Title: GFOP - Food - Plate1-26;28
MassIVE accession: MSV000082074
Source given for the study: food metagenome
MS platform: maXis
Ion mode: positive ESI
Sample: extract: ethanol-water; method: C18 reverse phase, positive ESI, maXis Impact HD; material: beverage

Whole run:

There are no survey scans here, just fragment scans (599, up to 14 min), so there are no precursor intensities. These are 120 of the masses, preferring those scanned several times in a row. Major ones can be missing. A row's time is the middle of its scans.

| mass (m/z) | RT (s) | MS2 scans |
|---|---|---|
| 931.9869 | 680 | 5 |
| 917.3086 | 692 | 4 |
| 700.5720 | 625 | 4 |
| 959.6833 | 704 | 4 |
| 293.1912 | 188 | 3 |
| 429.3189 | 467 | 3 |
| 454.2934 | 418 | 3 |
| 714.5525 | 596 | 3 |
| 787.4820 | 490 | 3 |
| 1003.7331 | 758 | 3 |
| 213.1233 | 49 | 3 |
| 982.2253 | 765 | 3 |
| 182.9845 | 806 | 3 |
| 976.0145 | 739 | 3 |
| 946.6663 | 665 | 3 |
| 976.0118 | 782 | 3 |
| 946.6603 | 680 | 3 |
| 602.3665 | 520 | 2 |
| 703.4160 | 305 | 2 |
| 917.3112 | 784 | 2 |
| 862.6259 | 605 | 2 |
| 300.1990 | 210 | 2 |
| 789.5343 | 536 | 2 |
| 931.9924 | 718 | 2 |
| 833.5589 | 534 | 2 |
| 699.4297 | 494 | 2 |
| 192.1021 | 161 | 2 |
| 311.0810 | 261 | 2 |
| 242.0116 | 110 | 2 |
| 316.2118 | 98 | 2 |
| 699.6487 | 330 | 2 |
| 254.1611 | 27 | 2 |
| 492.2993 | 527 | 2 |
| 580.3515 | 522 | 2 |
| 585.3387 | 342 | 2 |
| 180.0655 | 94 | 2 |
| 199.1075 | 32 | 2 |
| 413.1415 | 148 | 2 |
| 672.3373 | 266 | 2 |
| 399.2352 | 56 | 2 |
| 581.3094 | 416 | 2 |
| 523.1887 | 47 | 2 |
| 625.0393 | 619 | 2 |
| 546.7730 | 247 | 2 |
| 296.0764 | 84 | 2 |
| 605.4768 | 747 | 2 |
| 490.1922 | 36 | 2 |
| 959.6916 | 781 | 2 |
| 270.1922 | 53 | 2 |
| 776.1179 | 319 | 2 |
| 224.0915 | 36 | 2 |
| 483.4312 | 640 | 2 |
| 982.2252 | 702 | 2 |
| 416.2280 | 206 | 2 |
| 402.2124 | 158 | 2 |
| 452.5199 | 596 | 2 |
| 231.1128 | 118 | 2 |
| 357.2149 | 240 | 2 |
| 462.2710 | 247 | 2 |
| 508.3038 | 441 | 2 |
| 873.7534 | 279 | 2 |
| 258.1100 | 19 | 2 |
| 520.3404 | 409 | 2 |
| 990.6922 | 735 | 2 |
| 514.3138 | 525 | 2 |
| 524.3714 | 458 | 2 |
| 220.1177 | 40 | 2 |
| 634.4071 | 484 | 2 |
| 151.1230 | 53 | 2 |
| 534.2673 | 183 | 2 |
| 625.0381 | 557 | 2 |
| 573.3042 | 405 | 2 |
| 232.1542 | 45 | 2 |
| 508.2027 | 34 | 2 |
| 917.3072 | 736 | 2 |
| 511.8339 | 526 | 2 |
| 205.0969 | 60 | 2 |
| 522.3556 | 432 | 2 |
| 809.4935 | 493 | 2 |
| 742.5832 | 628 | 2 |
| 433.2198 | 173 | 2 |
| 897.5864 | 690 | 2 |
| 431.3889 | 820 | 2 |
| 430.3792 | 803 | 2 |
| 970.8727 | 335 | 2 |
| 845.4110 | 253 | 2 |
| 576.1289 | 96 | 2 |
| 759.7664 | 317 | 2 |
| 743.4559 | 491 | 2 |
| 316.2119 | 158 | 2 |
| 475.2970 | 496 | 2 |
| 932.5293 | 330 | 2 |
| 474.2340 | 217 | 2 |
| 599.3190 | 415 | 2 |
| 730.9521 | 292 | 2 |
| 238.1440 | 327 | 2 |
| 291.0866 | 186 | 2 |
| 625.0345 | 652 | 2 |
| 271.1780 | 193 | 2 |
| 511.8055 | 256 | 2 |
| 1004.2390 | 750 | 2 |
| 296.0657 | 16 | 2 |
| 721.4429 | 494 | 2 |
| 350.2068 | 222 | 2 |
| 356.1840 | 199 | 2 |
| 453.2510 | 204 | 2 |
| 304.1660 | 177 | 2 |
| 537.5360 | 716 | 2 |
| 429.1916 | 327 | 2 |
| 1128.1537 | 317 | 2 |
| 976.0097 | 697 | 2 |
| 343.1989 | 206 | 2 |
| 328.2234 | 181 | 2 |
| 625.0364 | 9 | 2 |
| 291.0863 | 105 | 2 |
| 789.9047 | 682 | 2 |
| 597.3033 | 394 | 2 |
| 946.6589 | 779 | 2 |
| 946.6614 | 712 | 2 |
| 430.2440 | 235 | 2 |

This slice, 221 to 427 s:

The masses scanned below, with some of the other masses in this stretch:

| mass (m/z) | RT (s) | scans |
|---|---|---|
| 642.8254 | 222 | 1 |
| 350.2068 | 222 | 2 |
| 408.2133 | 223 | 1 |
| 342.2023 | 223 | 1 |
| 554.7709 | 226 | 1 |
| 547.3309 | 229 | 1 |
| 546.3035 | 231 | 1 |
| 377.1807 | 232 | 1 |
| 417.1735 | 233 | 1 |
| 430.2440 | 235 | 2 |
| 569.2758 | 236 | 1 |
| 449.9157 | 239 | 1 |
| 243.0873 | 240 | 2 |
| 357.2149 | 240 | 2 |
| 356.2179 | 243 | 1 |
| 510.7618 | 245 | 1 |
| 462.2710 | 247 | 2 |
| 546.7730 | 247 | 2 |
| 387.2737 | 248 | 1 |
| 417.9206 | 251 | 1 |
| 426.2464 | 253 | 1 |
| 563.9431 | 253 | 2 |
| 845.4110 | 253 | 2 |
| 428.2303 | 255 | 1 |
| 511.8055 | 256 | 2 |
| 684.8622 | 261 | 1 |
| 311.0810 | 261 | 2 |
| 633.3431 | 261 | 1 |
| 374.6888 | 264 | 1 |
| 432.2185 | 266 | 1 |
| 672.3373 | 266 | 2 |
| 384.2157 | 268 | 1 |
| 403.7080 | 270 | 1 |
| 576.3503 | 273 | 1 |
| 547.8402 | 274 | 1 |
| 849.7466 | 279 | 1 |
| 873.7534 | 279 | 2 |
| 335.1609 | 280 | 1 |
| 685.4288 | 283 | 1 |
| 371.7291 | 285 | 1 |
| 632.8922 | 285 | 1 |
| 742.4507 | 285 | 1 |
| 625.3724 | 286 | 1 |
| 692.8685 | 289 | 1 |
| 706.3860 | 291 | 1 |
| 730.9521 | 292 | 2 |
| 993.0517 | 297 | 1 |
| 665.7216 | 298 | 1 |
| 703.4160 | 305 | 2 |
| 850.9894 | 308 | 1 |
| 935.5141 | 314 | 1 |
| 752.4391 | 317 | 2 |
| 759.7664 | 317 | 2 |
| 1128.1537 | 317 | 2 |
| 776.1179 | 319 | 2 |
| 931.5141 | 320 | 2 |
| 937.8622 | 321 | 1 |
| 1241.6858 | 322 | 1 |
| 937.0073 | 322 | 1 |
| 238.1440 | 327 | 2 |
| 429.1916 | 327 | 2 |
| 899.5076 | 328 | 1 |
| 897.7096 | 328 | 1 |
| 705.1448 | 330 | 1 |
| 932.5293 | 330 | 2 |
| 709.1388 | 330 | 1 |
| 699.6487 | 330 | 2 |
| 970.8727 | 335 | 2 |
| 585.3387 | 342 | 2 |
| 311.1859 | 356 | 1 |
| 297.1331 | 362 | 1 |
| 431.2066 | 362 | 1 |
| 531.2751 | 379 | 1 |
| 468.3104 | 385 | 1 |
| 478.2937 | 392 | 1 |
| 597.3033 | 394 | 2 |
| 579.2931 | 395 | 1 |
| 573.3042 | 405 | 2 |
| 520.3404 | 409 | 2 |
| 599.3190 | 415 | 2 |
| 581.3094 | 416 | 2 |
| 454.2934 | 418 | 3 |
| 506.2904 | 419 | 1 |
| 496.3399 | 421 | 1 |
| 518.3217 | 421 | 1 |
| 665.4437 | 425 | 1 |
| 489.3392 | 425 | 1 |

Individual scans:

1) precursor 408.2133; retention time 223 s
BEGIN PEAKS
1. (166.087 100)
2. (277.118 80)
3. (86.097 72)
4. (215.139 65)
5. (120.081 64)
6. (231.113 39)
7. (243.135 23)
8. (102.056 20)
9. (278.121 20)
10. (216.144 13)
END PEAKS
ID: Ion C20H30N3O6+, likely [M+H]+ of C20H29N3O6; structure open.
Peak assignments:
  86.097: C5H12N+
  120.081: C8H10N+
  166.087: C9H12NO2+
  215.139: C10H19N2O3+
  231.113: C13H15N2O2+
  277.118: C14H17N2O4+
Candidates for C20H29N3O6 [M+H]+, with the chance of each:
  0.17 Ile-Glu-Phe, CCC(C)C(N)C(=O)NC(CCC(=O)O)C(=O)NC(Cc1ccccc1)C(=O)O
  0.13 Leu-Glu-Phe, CC(C)CC(N)C(=O)NC(CCC(=O)O)C(=O)NC(Cc1ccccc1)C(=O)O
  0.70 not listed

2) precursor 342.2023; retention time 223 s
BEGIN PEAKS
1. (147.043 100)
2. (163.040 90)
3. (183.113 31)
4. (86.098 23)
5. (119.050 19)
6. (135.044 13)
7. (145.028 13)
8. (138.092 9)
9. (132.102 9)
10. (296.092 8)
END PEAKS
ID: Ion C16H28N3O5+, likely [M+H]+ of C16H27N3O5; structure open. This scan alone may not settle the call.
Peak assignments:
  119.050: C8H7O+
  132.102: C6H14NO2+
  135.044: C8H7O2+
  138.092: C8H12NO+
  145.028: C9H5O2+
  147.043: C9H7O2+
  163.040: C9H7O3+
  183.113: C9H15N2O2+
Candidates for C16H27N3O5 [M+H]+, with the chance of each:
  0.08 CC(C)CC(NC(=O)C(NC(=O)C1CCC(=O)N1)C(C)C)C(=O)O (in silico)
  0.04 CCC(C)C(NC(=O)C(NC(=O)C1CCC(=O)N1)C(C)C)C(=O)O (in silico)
  0.88 not listed

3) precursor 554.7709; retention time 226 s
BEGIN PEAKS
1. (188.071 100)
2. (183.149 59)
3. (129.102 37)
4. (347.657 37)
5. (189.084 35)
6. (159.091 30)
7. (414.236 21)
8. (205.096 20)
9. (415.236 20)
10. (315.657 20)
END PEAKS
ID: Small ions: 159.091 C10H11N2+, 129.102 C6H13N2O+. Formula: undetermined. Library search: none.

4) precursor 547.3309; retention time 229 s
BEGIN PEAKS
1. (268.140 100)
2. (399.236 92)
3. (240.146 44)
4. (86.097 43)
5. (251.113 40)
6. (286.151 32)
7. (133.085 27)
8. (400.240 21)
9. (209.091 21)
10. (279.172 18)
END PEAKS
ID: Small ions: 86.097 C5H12N+. Formula: undetermined. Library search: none.

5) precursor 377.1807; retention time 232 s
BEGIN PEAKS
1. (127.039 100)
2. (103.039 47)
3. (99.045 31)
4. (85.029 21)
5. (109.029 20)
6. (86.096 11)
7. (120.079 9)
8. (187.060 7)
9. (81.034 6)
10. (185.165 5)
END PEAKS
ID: Small ions: 127.039 C6H7O3+, 103.039 C4H7O3+, 99.045 C5H7O2+, 86.096 C5H12N+, 85.029 C4H5O2+, 81.034 C5H5O+. Formula: undetermined. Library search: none.

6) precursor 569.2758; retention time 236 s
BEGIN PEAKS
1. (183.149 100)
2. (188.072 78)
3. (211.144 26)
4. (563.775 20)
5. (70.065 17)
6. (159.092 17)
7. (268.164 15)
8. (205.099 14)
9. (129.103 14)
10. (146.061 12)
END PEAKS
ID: Small ions: 159.092 C10H11N2+, 129.103 C6H13N2O+, 70.065 C4H8N+. Formula: undetermined. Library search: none.

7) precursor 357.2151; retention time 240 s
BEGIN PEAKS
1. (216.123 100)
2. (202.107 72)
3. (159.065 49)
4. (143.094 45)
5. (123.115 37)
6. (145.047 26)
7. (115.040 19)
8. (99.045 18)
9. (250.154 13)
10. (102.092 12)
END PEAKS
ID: Probably not a sample metabolite as such: magnesium adduct ion, MgC17H34N2O2Cl+.

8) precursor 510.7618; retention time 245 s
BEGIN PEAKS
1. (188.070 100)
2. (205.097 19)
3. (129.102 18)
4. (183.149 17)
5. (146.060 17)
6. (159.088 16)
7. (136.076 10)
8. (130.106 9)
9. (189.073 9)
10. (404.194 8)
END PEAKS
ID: Small ions: 136.076 C8H10NO+. Formula: undetermined. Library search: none.

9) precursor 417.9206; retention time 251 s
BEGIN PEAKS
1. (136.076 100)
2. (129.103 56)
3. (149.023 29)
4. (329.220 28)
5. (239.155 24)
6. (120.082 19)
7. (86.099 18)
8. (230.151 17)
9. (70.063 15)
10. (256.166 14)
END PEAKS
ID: Small ions: 136.076 C8H10NO+, 129.103 C6H13N2O+, 120.082 C8H10N+. Formula: undetermined. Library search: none.

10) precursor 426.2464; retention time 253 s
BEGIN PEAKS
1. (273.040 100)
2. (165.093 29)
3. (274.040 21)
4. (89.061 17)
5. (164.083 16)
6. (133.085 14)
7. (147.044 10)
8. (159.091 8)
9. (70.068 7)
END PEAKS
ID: Small ions: 159.091 C10H11N2+, 89.061 C4H9O2+. Formula: undetermined. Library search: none.

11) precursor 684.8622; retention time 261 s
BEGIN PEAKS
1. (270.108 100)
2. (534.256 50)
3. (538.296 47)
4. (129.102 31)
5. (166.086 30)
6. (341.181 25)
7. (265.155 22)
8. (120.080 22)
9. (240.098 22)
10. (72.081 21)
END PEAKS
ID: Small ions: 129.102 C6H13N2O+, 120.080 C8H10N+, 72.081 C4H10N+. Formula: undetermined. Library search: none.

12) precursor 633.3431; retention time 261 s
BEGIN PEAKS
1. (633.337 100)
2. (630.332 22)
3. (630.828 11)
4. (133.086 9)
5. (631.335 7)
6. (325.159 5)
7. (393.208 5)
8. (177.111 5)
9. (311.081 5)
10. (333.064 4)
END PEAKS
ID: Small ions: 133.086 C6H13O3+. Formula: undetermined. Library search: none.

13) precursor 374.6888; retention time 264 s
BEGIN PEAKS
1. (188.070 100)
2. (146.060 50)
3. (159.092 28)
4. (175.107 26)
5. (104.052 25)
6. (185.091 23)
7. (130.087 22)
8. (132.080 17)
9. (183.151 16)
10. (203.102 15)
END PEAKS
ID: Small ions: 159.092 C10H11N2+, 132.080 C9H10N+, 130.087 C6H12NO2+. Formula: undetermined. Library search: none.

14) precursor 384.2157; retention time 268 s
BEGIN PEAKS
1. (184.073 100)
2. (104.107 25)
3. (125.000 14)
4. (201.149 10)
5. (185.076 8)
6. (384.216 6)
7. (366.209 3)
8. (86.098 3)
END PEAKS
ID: Tentatively the lipid LPC 8:0 (C16H34NO7P, [M+H]+).
Peak assignments:
  104.107: C5H14NO+
  125.000: C2H6O4P+
  184.073: C5H15NO4P+
  201.149: C11H21O3+
  384.216: C16H35NO7P+ precursor

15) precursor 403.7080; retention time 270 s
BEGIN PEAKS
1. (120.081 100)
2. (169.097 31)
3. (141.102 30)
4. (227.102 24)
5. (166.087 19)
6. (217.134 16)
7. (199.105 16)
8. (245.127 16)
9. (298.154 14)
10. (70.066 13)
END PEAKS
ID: Small ions: 120.081 C8H10N+, 70.066 C4H8N+. Formula: undetermined. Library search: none.

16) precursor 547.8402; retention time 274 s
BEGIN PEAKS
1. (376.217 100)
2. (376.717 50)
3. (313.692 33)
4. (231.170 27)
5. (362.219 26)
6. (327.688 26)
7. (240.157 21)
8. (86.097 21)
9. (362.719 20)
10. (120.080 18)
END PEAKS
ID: Small ions: 120.080 C8H10N+. Formula: undetermined. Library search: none.

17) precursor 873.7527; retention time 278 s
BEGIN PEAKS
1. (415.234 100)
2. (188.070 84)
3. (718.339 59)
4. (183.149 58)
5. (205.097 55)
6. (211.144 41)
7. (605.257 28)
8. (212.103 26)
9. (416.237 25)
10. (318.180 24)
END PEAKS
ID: Formula: undetermined. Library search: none.

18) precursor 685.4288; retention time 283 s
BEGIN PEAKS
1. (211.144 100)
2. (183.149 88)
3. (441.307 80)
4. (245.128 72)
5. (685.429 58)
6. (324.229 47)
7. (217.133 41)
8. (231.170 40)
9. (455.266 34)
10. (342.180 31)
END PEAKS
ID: [M+H]+ of C36H56N6O7; a weak lead is CCC(C)C(NC(=O)C(NC(=O)C1CCCN1C(=O)C(Cc1ccccc1)NC(=O)C1CCCN1)C(C)CC)C(=O)NC(C(=O)O)C(C)C or something close to it. Class: Polypeptides.
Peak assignments:
  183.149: C10H19N2O+
  211.144: C11H19N2O2+
  217.133: C13H17N2O+
  231.170: C11H23N2O3+
  324.229: C17H30N3O3+
  441.307: C22H41N4O5+
  455.266: C25H35N4O4+
  685.429: C36H57N6O7+ precursor
Candidates for C36H56N6O7 [M+H]+, with the chance of each:
  0.16 CCC(C)C(NC(=O)C(NC(=O)C1CCCN1C(=O)C(Cc1ccccc1)NC(=O)C1CCCN1)C(C)CC)C(=O)NC(C(=O)O)C(C)C
  0.84 not listed

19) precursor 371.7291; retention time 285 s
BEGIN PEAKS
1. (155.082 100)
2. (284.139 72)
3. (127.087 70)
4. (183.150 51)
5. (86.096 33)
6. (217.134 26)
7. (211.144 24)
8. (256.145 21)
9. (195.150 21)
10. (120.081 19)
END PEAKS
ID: Small ions: 155.082 C7H11N2O2+, 127.087 C6H11N2O+, 120.081 C8H10N+, 86.096 C5H12N+. Formula: undetermined. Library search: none.

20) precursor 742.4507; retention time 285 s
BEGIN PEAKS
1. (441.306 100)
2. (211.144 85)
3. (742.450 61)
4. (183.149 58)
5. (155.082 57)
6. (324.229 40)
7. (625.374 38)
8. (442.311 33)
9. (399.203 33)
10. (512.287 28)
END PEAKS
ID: [M+H]+ of C38H59N7O8; a weak lead is CCC(C)C(NC(=O)C(NC(=O)C1CCCN1C(=O)C(Cc1ccccc1)NC(=O)C1CCCN1C(=O)CN)C(C)CC)C(=O)NC(C(=O)O)C(C)C or something close to it. Class: Polypeptides.
Peak assignments:
  155.082: C7H11N2O2+
  183.149: C10H19N2O+
  211.144: C11H19N2O2+
  324.229: C17H30N3O3+
  441.306: C22H41N4O5+
  512.287: C27H38N5O5+
  742.450: C38H60N7O8+ precursor
Candidates for C38H59N7O8 [M+H]+, with the chance of each:
  0.42 CCC(C)C(NC(=O)C(NC(=O)C1CCCN1C(=O)C(Cc1ccccc1)NC(=O)C1CCCN1C(=O)CN)C(C)CC)C(=O)NC(C(=O)O)C(C)C
  0.12 CCC(C)C(NC(=O)C1CCCN1C(=O)C(Cc1ccccc1)NC(=O)C1CCCN1C(=O)CN)C(=O)NC(CC(C)C)C(=O)NC(C(=O)O)C(C)C
  0.46 not listed

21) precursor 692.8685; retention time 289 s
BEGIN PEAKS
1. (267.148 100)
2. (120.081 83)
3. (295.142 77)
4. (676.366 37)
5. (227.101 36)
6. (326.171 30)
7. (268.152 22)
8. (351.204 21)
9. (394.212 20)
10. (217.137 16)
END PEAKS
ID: Small ions: 120.081 C8H10N+. Formula: undetermined. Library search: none.

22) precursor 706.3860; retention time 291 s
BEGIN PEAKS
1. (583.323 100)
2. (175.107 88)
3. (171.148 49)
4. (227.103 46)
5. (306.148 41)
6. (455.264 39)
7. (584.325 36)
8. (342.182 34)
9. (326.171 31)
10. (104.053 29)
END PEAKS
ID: Formula: undetermined. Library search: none.

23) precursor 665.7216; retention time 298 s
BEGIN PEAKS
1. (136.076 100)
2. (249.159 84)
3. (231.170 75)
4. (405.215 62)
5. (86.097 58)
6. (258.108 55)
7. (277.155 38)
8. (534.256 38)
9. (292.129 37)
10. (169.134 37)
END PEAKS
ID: Small ions: 169.134 C9H17N2O+, 136.076 C8H10NO+, 86.097 C5H12N+. Formula: undetermined. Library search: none.

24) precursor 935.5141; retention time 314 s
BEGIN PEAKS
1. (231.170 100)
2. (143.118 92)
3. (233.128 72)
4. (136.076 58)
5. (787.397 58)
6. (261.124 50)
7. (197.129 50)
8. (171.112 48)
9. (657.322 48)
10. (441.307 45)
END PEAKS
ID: Small ions: 136.076 C8H10NO+. Formula: undetermined. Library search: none.

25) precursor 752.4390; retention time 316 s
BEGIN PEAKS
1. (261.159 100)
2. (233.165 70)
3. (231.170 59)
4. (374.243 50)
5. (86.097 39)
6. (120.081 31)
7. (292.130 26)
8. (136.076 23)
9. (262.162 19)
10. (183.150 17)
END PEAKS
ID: Small ions: 136.076 C8H10NO+, 120.081 C8H10N+. Formula: undetermined. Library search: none.

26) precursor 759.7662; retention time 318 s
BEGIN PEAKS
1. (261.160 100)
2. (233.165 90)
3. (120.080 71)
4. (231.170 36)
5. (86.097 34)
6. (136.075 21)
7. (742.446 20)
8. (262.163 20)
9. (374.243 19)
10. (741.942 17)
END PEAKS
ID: Small ions: 120.080 C8H10N+, 86.097 C5H12N+. Formula: undetermined. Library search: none.

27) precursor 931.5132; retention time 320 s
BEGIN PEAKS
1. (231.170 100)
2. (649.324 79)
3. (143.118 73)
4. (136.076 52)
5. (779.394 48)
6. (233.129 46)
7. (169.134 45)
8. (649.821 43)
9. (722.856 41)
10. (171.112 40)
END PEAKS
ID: Small ions: 136.076 C8H10NO+. Formula: undetermined. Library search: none.

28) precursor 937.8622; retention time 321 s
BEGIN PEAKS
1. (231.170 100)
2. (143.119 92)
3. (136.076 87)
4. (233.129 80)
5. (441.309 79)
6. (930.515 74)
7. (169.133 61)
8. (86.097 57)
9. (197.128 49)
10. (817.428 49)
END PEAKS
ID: Small ions: 143.119 C7H15N2O+, 136.076 C8H10NO+, 86.097 C5H12N+. Formula: undetermined. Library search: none.

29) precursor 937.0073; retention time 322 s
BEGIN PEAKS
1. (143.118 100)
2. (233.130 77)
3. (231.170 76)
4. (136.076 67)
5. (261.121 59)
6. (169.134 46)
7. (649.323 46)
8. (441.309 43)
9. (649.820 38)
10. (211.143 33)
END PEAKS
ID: Small ions: 169.134 C9H17N2O+, 143.118 C7H15N2O+, 136.076 C8H10NO+. Formula: undetermined. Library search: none.

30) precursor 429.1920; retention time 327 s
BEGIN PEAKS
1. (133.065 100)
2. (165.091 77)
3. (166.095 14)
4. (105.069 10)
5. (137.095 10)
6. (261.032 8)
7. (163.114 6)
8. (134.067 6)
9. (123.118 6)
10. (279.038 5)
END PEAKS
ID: Tentative composition C24H29O7+. This scan alone may not settle the call.
Peak assignments:
  105.069: C8H9+
  133.065: C9H9O+
  165.091: C10H13O2+

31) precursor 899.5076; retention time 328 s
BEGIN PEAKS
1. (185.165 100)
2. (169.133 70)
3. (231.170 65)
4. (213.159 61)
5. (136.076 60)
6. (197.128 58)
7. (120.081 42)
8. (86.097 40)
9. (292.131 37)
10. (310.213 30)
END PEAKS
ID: Small ions: 136.076 C8H10NO+, 120.081 C8H10N+, 86.097 C5H12N+. Formula: undetermined. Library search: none.

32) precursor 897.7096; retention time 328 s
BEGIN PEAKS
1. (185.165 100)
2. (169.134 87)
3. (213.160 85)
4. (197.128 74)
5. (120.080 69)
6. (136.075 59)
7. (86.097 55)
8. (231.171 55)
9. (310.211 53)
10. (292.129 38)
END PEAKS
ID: Small ions: 169.134 C9H17N2O+, 86.097 C5H12N+. Formula: undetermined. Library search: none.

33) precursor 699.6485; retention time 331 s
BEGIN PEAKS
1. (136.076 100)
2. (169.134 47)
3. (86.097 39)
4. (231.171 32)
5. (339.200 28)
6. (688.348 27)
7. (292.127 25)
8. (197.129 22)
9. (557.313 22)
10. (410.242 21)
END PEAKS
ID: Small ions: 169.134 C9H17N2O+, 136.076 C8H10NO+, 86.097 C5H12N+. Formula: undetermined. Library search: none.

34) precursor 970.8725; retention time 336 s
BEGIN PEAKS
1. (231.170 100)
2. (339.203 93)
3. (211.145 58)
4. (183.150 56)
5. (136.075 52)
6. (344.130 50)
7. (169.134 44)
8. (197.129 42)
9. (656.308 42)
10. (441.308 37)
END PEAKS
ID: Small ions: 169.134 C9H17N2O+. Formula: undetermined. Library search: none.

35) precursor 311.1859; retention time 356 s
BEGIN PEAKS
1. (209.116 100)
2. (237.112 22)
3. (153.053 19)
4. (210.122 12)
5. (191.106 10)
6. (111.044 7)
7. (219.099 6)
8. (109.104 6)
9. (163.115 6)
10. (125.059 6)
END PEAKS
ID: Tentative composition C17H27O5+. This spectrum alone may not be enough to confirm it.

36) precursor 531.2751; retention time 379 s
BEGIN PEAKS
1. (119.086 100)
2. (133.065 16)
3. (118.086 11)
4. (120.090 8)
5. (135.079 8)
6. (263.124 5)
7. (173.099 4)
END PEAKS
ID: Small ions: 119.086 C9H11+, 118.086 C5H12NO2+. Formula: undetermined. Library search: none.

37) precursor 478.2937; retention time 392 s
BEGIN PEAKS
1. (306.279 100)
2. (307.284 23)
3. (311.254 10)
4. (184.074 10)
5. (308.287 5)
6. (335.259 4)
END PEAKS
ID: [M+H]+ of C23H44NO7P; a weak lead is GP-NAE 18:2, CCCCCC=CCC=CCCCCCCCC(=O)NCCOP(=O)(O)OCC(O)CO or something close to it. Class: Glycerophospholipids.
Peak assignments:
  184.074: C5H15NO4P+
  306.279: C20H36NO+
  335.259: C21H35O3+

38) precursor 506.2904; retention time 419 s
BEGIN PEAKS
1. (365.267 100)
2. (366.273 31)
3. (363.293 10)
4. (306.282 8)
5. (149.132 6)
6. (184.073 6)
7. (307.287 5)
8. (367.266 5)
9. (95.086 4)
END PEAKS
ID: Tentative composition C24H45NO8P+. This scan alone may not settle the call.

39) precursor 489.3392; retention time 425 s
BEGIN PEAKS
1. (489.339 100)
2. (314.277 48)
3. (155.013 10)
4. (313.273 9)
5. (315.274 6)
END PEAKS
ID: Tentative composition C24H50NaO8+. This ion alone may not settle the call.

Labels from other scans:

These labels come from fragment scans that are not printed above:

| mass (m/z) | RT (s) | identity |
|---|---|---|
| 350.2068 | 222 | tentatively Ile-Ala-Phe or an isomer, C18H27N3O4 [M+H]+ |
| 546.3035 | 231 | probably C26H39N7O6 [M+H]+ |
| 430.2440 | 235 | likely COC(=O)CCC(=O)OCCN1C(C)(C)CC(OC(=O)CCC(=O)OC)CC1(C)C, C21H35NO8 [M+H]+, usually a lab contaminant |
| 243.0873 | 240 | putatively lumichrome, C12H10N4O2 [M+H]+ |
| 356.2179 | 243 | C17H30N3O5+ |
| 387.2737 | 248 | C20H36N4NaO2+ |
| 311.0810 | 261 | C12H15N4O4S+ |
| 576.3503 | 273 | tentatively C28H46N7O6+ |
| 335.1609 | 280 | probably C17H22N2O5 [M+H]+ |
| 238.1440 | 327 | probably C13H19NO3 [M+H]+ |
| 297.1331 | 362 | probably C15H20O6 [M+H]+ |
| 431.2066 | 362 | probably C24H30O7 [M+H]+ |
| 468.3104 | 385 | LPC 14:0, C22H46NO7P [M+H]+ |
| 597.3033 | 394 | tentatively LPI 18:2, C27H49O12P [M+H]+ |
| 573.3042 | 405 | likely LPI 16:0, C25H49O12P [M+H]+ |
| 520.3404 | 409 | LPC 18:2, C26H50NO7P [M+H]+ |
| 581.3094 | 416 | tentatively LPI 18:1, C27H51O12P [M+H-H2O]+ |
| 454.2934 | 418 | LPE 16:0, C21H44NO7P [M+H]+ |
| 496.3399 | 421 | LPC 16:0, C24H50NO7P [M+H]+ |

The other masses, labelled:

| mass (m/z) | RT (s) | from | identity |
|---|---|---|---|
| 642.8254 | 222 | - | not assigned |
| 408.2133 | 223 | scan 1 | probably C20H29N3O6 [M+H]+ |
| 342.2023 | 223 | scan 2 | probably C16H27N3O5 [M+H]+ |
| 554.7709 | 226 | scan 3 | not assigned |
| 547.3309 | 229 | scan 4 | not assigned |
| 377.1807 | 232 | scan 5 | not assigned |
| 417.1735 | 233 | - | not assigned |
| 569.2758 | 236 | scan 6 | not assigned |
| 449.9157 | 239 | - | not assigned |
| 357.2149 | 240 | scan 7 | probably a magnesium adduct ion |
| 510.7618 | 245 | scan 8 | not assigned |
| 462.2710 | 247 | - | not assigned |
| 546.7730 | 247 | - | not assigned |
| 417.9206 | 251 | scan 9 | not assigned |
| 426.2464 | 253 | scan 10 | not assigned |
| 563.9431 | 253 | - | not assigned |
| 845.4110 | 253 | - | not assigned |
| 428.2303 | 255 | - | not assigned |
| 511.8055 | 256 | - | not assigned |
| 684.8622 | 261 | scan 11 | not assigned |
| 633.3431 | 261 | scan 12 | not assigned |
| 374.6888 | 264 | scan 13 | not assigned |
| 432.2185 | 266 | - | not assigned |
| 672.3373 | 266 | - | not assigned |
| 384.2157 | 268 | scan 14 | tentatively LPC 8:0, C16H34NO7P [M+H]+ |
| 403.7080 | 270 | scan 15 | not assigned |
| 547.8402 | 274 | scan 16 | not assigned |
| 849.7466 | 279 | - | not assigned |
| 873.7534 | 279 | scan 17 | not assigned |
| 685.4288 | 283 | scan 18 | tentatively CCC(C)C(NC(=O)C(NC(=O)C1CCCN1C(=O)C(Cc1ccccc1)NC(=O)C1CCCN1)C(C)CC)C(=O)NC(C(=O)O)C(C)C or an isomer, C36H56N6O7 [M+H]+ |
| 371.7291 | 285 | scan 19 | not assigned |
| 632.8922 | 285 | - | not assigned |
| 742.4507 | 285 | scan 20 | tentatively CCC(C)C(NC(=O)C(NC(=O)C1CCCN1C(=O)C(Cc1ccccc1)NC(=O)C1CCCN1C(=O)CN)C(C)CC)C(=O)NC(C(=O)O)C(C)C or an isomer, C38H59N7O8 [M+H]+ |
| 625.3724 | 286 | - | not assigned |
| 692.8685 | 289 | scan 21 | not assigned |
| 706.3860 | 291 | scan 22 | not assigned |
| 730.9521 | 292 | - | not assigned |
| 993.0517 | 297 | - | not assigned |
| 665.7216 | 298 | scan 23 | not assigned |
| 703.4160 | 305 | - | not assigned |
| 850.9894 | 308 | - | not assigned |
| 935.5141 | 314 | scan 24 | not assigned |
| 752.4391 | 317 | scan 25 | not assigned |
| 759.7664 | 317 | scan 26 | not assigned |
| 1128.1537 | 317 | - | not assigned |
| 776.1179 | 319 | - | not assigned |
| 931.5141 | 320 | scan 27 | not assigned |
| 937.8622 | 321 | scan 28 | not assigned |
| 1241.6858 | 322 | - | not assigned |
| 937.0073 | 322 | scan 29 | not assigned |
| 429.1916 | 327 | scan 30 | tentatively C24H29O7+ |
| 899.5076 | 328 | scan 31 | not assigned |
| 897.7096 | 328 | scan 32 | not assigned |
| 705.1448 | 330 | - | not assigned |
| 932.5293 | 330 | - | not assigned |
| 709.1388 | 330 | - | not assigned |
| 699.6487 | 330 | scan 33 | not assigned |
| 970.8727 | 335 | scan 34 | not assigned |
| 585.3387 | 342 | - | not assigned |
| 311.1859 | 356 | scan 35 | tentatively C17H27O5+ |
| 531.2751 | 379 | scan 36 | not assigned |
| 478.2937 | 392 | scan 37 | tentatively GP-NAE 18:2 or an isomer, C23H44NO7P [M+H]+ |
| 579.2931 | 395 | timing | probably [M+H-H2O]+ of the molecule that gives 597.3033 (tentatively LPI 18:2) |
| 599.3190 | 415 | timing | probably [M+H]+ of the molecule that gives 581.3094 (tentatively LPI 18:1) |
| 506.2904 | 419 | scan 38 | tentatively C24H45NO8P+ |
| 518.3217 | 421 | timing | probably [M+Na]+ of the molecule that gives 496.3399 (LPC 16:0) |
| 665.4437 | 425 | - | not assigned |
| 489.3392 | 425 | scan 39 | tentatively C24H50NaO8+ |

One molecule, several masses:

- At 394 s, 2 masses probably come from one molecule, tentatively LPI 18:2 (C27H49O12P): 597.3033 [M+H]+ and 579.2931 [M+H-H2O]+.
- At 416 s, 2 masses probably come from one molecule, tentatively LPI 18:1 (C27H51O12P): 581.3094 [M+H-H2O]+ and 599.3190 [M+H]+.
- At 421 s, 2 masses probably come from one molecule, LPC 16:0 (C24H50NO7P): 496.3399 [M+H]+ and 518.3217 [M+Na]+.